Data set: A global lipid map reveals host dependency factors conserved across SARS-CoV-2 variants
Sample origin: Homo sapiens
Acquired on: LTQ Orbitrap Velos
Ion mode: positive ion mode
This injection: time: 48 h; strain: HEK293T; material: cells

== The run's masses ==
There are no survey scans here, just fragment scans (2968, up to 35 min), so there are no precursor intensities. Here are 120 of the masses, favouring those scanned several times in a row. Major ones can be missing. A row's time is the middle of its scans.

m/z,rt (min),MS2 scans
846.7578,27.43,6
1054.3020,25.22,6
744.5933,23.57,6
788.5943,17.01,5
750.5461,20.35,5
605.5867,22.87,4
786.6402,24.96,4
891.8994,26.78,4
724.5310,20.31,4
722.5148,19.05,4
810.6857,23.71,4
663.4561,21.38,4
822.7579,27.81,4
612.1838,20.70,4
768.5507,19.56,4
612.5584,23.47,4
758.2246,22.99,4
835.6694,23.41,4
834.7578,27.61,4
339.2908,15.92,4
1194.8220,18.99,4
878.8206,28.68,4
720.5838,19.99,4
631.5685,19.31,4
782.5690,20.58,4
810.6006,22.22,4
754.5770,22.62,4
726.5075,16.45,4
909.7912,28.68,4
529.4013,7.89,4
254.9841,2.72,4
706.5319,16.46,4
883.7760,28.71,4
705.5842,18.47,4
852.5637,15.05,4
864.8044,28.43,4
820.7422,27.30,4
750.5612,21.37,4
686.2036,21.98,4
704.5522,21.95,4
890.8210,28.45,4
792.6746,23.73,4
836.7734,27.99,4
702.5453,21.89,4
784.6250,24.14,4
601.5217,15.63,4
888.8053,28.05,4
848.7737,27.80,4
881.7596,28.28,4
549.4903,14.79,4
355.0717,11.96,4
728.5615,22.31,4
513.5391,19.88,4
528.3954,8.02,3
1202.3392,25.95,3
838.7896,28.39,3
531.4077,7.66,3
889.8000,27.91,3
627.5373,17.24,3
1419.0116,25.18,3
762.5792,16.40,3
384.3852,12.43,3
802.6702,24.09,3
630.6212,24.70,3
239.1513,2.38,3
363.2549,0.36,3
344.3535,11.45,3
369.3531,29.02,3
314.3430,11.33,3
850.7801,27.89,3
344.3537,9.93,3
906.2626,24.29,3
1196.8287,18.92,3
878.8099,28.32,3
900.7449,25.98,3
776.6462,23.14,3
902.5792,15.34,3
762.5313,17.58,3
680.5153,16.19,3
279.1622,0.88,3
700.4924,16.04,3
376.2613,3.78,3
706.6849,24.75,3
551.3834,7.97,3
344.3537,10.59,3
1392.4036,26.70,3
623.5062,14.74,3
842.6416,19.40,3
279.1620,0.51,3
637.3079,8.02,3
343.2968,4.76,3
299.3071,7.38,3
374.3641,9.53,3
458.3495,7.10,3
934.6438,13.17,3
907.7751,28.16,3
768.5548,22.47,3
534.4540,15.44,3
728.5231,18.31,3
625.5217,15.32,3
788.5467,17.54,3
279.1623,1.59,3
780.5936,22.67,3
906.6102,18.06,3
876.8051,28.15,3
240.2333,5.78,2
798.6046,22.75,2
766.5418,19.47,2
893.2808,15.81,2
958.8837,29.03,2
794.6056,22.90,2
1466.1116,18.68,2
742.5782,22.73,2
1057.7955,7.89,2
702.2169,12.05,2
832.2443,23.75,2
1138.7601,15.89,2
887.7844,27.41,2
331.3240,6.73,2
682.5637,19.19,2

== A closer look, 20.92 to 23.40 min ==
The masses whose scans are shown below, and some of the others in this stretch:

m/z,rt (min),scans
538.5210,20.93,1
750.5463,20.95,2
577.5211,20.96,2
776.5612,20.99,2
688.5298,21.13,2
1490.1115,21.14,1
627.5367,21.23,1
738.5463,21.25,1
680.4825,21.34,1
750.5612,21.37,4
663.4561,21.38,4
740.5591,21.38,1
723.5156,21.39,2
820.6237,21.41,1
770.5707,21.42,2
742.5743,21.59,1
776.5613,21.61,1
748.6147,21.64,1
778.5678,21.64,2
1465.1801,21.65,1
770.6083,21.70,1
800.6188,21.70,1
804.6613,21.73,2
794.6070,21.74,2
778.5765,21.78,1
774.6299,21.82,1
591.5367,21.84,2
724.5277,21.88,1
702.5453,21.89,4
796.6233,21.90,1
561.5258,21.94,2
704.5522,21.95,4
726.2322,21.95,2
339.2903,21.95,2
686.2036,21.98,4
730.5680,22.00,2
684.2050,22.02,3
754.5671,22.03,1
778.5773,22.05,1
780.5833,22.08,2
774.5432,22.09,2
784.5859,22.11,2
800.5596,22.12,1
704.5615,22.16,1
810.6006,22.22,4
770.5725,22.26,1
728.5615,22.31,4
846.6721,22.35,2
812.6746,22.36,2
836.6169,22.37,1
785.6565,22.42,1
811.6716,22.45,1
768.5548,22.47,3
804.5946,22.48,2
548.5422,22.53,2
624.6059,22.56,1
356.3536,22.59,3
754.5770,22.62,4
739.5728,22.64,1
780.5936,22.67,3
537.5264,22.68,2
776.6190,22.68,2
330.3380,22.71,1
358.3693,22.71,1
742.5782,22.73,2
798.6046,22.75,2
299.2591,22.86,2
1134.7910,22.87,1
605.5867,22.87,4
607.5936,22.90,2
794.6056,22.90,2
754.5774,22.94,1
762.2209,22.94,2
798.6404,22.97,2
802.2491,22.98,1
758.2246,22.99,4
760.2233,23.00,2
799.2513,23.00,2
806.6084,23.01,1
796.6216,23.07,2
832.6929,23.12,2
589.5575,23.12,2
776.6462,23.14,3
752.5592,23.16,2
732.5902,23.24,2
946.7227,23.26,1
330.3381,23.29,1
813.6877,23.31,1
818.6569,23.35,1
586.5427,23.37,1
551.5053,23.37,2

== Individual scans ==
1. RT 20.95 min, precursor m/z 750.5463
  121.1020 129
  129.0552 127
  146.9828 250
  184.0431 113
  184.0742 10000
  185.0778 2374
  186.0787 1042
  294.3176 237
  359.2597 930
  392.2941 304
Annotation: Best ion formula, uncertain: C43H77NO7P+. (p = 0.82).
Assigned peaks:
  359.2597: C23H35O3+
  184.0742: C5H15NO4P+

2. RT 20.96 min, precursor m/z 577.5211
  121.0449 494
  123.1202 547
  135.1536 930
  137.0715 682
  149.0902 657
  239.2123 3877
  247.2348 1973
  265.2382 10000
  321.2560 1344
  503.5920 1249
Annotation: Composition C37H69O4+; not identified further. A better scan would help confirm this. Some main peaks are unassigned, so the spectrum may be mixed.

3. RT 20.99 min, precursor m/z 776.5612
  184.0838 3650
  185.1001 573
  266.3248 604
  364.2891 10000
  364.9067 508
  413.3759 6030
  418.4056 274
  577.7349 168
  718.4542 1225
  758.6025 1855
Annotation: Best ion formula, uncertain: C45H79NO7P+.

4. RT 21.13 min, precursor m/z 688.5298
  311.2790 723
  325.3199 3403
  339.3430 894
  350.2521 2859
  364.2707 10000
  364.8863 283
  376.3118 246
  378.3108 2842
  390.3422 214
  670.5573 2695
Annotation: Best ion formula, uncertain: C38H75NO7P+. A better scan would help confirm this.

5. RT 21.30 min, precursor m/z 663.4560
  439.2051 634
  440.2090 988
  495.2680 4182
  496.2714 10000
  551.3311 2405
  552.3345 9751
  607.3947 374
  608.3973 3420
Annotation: Likely Tris(2,4-di-tert-butylphenyl)phosphate, CC(C)(C)c1ccc(OP(=O)(Oc2ccc(C(C)(C)C)cc2C(C)(C)C)Oc2ccc(C(C)(C)C)cc2C(C)(C)C)c(C(C)(C)C)c1 (C42H63O4P, [M+H]+).

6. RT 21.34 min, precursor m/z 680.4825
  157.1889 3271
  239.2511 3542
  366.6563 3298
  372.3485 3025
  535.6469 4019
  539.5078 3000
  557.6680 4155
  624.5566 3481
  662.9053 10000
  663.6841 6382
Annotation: Best ion formula, uncertain: C42H67NO4P+. Another ion of the same compound would help confirm this. Some main peaks are unassigned, so the spectrum may be mixed.

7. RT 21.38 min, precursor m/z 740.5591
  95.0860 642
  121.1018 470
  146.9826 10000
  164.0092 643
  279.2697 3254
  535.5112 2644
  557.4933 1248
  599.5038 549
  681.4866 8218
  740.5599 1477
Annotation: C40H80NNaO7P+; most likely C40H80NO7P as [M+Na]+. No structure assigned. (p = 0.88).
Assigned peaks:
  740.5599: precursor
  681.4866: C37H71NaO7P+
  535.5112: C35H67O3+
  279.2697: C19H35O+
  164.0092: C2H8NNaO4P+
  146.9826: C2H5NaO4P+
  121.1018: C9H13+
  95.0860: C7H11+

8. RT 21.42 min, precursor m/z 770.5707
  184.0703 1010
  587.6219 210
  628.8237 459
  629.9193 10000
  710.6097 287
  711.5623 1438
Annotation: Best ion formula, uncertain: C43H81NO8P+. Some main peaks are unassigned, so the spectrum may be mixed.

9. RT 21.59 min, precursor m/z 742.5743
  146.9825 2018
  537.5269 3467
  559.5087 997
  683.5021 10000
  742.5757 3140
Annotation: Best ion formula, uncertain: C40H82NNaO7P+. (p = 0.71).
Assigned peaks:
  742.5757: precursor
  683.5021: C37H73NaO7P+
  559.5087: C35H68NaO3+
  537.5269: C35H69O3+
  146.9825: C2H5NaO4P+

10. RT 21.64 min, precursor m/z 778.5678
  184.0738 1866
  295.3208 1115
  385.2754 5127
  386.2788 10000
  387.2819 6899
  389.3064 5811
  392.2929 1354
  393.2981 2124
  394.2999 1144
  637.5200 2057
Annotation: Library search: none. Formula: undetermined.

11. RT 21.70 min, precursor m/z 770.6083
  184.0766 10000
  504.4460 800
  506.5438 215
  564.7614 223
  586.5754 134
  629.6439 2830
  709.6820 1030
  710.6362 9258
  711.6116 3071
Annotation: Composition C44H85NO7P+; not identified further. A better scan would help confirm this.

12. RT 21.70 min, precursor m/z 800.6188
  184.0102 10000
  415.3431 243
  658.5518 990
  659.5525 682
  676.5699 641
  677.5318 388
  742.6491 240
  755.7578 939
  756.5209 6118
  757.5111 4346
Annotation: Composition C45H87NO8P+; not identified further. A better scan would help confirm this. Some main peaks are unassigned, so the spectrum may be mixed.

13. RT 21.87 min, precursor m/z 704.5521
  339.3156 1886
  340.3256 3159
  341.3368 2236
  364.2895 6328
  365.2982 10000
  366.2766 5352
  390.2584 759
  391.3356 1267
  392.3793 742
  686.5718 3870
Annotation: Best ion formula, uncertain: C39H77NO7P+. What was isolated is the M+2 isotope of that ion. (p = 0.52)

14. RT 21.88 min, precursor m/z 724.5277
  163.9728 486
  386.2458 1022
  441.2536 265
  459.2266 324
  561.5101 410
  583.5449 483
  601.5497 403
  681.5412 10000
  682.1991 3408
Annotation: Composition C39H76NNaO7P+; not identified further. A better scan would help confirm this. Some main peaks are unassigned, so the spectrum may be mixed.

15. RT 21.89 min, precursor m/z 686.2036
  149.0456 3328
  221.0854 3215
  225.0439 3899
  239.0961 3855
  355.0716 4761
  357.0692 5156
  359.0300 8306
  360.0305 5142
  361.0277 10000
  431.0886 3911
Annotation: Reads as siloxane background ion. (p = 0.95)

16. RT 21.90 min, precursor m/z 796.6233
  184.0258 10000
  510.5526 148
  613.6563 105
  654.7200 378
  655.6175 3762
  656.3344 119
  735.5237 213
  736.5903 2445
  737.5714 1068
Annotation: Best ion formula, uncertain: C46H87NO7P+. A better scan would help confirm this.

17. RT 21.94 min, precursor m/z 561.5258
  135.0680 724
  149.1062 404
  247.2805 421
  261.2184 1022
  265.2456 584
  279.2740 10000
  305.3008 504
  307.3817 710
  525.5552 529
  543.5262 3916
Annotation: Best ion formula, uncertain: C37H69O3+. A better scan would help confirm this. Some main peaks are unassigned, so the spectrum may be mixed.

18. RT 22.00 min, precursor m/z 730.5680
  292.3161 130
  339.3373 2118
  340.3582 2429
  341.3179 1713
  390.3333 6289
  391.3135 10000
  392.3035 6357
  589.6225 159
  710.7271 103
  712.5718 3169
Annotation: Best ion formula, uncertain: C41H79NO7P+. What was isolated is the M+2 isotope of that ion.

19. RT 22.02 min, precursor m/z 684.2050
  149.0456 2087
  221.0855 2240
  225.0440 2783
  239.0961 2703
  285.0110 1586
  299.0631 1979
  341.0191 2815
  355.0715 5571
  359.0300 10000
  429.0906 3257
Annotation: Reads as siloxane background ion. (p = 0.95)

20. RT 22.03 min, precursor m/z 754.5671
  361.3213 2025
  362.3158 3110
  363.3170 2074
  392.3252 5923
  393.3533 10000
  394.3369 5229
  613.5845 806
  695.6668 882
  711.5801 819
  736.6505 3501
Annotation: Best ion formula, uncertain: C43H79NO7P+. What was isolated is the M+2 isotope of that ion. (p = 0.64)

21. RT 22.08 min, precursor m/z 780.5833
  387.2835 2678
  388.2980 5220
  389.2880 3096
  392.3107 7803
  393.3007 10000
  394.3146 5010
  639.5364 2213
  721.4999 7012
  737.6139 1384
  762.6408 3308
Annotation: Best ion formula, uncertain: C45H81NO7P+. What was isolated is the M+2 isotope of that ion. (p = 0.77)

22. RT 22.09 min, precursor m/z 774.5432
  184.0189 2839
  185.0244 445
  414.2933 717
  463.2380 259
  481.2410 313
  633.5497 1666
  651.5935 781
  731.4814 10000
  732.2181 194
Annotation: Best ion formula, uncertain: C43H78NNaO7P+. A better scan would help confirm this.

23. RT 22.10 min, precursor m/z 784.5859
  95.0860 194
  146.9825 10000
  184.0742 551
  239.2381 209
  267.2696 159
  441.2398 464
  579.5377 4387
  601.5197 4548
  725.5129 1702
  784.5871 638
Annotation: Best ion formula, uncertain: C42H84NNaO8P+. (p = 0.63).
Assigned peaks:
  784.5871: precursor
  725.5129: C39H75NaO8P+
  579.5377: C37H71O4+
  441.2398: C21H39NaO6P+
  146.9825: C2H5NaO4P+

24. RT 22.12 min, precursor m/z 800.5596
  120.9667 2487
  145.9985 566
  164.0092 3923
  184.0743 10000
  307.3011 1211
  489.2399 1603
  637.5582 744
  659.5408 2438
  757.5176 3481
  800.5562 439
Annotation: Best ion formula, uncertain: C45H80NNaO7P+. (p = 0.74).
Assigned peaks:
  800.5562: precursor
  757.5176: C43H75NaO7P+
  637.5582: C43H73O3+
  489.2399: C25H39NaO6P+
  307.3011: C21H39O+
  164.0092: C2H8NNaO4P+
  145.9985: C2H6NNaO3P+

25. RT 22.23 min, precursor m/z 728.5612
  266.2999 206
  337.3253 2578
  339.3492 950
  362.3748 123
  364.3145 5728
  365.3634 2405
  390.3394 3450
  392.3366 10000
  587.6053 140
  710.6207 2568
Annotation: Best ion formula, uncertain: C41H79NO7P+. A better scan would help confirm this.

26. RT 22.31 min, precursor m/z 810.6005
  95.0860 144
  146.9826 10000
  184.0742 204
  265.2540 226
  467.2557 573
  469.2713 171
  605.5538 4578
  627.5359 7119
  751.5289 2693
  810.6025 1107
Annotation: Best ion formula, uncertain: C44H86NNaO8P+. A better scan would help confirm this. (p = 0.89).
Assigned peaks:
  810.6025: precursor
  751.5289: C41H77NaO8P+
  605.5538: C39H73O4+
  467.2557: C23H41NaO6P+
  146.9826: C2H5NaO4P+

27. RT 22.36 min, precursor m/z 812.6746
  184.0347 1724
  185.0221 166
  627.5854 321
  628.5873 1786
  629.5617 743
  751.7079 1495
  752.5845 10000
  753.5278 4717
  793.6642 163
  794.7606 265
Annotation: Best ion formula, uncertain: C47H92N2O6P+. What was isolated is the M+1 isotope of that ion.

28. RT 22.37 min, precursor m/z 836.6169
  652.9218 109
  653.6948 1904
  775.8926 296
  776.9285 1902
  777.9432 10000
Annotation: Best ion formula, uncertain: C46H88NNaO8P+. A better scan would help confirm this. Some main peaks are unassigned, so the spectrum may be mixed.

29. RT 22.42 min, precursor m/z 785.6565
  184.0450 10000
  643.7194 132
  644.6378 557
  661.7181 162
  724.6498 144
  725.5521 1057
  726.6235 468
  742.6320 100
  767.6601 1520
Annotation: Probably SM 40:2;O2, C45H89N2O6P, as [M+H]+. (p = 0.71).
Assigned peaks:
  644.6378: C43H82NO2+

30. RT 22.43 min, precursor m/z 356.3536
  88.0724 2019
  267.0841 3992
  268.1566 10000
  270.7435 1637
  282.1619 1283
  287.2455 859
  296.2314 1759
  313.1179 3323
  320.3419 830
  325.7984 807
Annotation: Composition C22H46NO2+; not identified further. Some main peaks are unassigned, so the spectrum may be mixed.

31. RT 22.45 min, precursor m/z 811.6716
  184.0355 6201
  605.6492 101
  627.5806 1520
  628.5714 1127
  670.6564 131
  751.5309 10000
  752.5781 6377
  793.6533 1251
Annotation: Best ion formula, uncertain: C47H92N2O6P+. A better scan would help confirm this.

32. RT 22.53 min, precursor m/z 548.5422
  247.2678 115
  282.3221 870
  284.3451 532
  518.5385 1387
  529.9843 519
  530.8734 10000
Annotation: Composition C36H70NO2+; not identified further. A better scan would help confirm this. Some main peaks are unassigned, so the spectrum may be mixed.

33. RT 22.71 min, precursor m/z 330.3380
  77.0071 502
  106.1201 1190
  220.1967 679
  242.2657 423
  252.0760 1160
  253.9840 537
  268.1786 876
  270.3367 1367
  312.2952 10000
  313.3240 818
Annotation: Best ion formula, uncertain: C20H44NO2+. Some main peaks are unassigned, so the spectrum may be mixed.

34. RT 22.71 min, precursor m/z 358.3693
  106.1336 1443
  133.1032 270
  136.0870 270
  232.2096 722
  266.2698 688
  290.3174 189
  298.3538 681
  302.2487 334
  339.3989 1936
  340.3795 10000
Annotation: Best ion formula, uncertain: C22H48NO2+.

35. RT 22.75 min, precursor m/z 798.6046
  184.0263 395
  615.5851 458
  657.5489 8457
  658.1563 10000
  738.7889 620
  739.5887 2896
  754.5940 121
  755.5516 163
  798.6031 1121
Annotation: Composition C45H85NO8P+; not identified further. A better scan would help confirm this. (p = 0.94).
Assigned peaks:
  798.6031: precursor
  739.5887: C43H82NO6P+•
  657.5489: C42H73O5+
  615.5851: C38H80O3P+

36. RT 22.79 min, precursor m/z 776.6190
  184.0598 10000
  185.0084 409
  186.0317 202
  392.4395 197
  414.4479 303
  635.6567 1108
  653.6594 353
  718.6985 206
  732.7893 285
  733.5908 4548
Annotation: Best ion formula, uncertain: C43H87NO8P+. A better scan would help confirm this.

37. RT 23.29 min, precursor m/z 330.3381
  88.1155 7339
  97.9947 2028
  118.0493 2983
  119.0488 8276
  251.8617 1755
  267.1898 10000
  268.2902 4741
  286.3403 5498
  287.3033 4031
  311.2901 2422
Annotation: Best ion formula, uncertain: C20H44NO2+. Some main peaks are unassigned, so the spectrum may be mixed.

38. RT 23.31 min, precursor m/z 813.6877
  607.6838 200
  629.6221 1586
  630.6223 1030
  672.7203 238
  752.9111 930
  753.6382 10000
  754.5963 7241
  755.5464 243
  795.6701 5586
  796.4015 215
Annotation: Best ion formula, uncertain: C47H94N2O6P+. A better scan would help confirm this.

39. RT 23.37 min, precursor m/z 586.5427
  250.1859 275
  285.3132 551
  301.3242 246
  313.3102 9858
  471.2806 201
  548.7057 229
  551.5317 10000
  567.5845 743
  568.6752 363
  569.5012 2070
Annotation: Best ion formula, uncertain: C35H72NO5+. A better scan would help confirm this.

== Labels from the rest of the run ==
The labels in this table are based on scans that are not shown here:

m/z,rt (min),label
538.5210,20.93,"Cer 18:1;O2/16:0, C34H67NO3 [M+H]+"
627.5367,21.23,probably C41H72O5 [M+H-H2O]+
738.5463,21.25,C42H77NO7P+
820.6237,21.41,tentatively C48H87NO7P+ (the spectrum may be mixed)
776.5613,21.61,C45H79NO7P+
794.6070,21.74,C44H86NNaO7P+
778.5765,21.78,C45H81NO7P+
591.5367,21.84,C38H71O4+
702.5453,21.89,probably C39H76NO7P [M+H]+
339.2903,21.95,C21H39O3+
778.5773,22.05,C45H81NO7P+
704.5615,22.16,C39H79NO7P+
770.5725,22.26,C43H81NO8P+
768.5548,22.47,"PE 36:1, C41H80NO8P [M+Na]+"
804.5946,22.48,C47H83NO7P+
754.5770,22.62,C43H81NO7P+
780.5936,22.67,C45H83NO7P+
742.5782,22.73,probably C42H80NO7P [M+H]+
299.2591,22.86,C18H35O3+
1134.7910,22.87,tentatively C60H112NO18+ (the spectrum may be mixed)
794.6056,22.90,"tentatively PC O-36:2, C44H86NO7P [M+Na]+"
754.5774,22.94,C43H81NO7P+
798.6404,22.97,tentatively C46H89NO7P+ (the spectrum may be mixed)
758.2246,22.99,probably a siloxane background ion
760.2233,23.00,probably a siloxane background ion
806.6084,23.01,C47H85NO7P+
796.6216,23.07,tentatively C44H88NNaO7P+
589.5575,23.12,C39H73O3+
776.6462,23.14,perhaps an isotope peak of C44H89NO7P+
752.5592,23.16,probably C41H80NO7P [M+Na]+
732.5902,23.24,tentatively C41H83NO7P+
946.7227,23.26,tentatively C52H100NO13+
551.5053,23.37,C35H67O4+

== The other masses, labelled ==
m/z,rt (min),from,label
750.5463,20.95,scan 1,tentatively C43H77NO7P+
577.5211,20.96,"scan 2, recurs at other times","probably C37H69O4+ (the spectrum may be mixed) (perhaps background, or a peak's tail)"
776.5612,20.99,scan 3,tentatively C45H79NO7P+
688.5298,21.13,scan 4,tentatively C38H75NO7P+
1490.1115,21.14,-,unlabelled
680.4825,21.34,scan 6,tentatively C42H67NO4P+ (the spectrum may be mixed)
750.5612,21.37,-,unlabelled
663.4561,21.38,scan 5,"likely Tris(2,4-di-tert-butylphenyl)phosphate, C42H63O4P [M+H]+, usually a lab contaminant"
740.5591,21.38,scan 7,probably C40H80NO7P [M+Na]+
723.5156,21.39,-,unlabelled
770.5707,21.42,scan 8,tentatively C43H81NO8P+ (the spectrum may be mixed)
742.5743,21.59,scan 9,tentatively C40H82NNaO7P+
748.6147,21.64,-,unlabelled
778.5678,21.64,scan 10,unlabelled
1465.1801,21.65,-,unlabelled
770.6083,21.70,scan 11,probably C44H85NO7P+
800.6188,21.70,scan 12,probably C45H87NO8P+ (the spectrum may be mixed)
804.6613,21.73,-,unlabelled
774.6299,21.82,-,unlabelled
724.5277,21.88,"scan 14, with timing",probably [M+Na]+ of the molecule that gives 702.5453 (C39H76NO7P)
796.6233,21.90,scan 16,tentatively C46H87NO7P+
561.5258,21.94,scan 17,tentatively C37H69O3+ (the spectrum may be mixed)
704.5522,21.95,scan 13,perhaps an isotope peak of C39H77NO7P+
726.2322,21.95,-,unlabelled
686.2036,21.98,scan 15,probably a siloxane background ion
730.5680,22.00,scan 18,perhaps an isotope peak of C41H79NO7P+
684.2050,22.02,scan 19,probably a siloxane background ion
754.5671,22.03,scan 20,perhaps an isotope peak of C43H79NO7P+
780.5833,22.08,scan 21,perhaps an isotope peak of C45H81NO7P+
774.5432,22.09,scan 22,tentatively C43H78NNaO7P+
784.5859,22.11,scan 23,tentatively C42H84NNaO8P+
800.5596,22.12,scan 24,tentatively C45H80NNaO7P+
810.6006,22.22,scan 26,tentatively C44H86NNaO8P+
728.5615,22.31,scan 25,tentatively C41H79NO7P+
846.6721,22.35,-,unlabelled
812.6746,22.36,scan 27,perhaps an isotope peak of C47H92N2O6P+
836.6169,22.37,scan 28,tentatively C46H88NNaO8P+ (the spectrum may be mixed)
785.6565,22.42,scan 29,"likely SM 40:2;O2, C45H89N2O6P [M+H]+"
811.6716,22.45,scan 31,tentatively C47H92N2O6P+
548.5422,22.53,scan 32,probably C36H70NO2+ (the spectrum may be mixed)
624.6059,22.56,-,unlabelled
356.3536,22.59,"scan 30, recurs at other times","probably C22H46NO2+ (the spectrum may be mixed) (perhaps background, or a peak's tail)"
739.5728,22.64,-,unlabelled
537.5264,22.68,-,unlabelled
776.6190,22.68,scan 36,tentatively C43H87NO8P+
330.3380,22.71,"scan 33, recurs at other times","tentatively C20H44NO2+ (the spectrum may be mixed) (perhaps background, or a peak's tail)"
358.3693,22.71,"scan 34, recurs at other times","tentatively C22H48NO2+ (perhaps background, or a peak's tail)"
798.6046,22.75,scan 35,probably C45H85NO8P+
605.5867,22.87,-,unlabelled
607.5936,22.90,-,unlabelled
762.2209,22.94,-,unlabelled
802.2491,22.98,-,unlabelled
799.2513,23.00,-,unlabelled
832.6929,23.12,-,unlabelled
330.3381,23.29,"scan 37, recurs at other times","tentatively C20H44NO2+ (the spectrum may be mixed) (perhaps background, or a peak's tail)"
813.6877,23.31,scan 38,tentatively C47H94N2O6P+
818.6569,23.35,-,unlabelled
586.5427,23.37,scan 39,tentatively C35H72NO5+

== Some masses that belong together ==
- At 21.89 min, 2 masses probably come from one molecule, C39H76NO7P: 702.5453 [M+H]+ and 724.5277 [M+Na]+.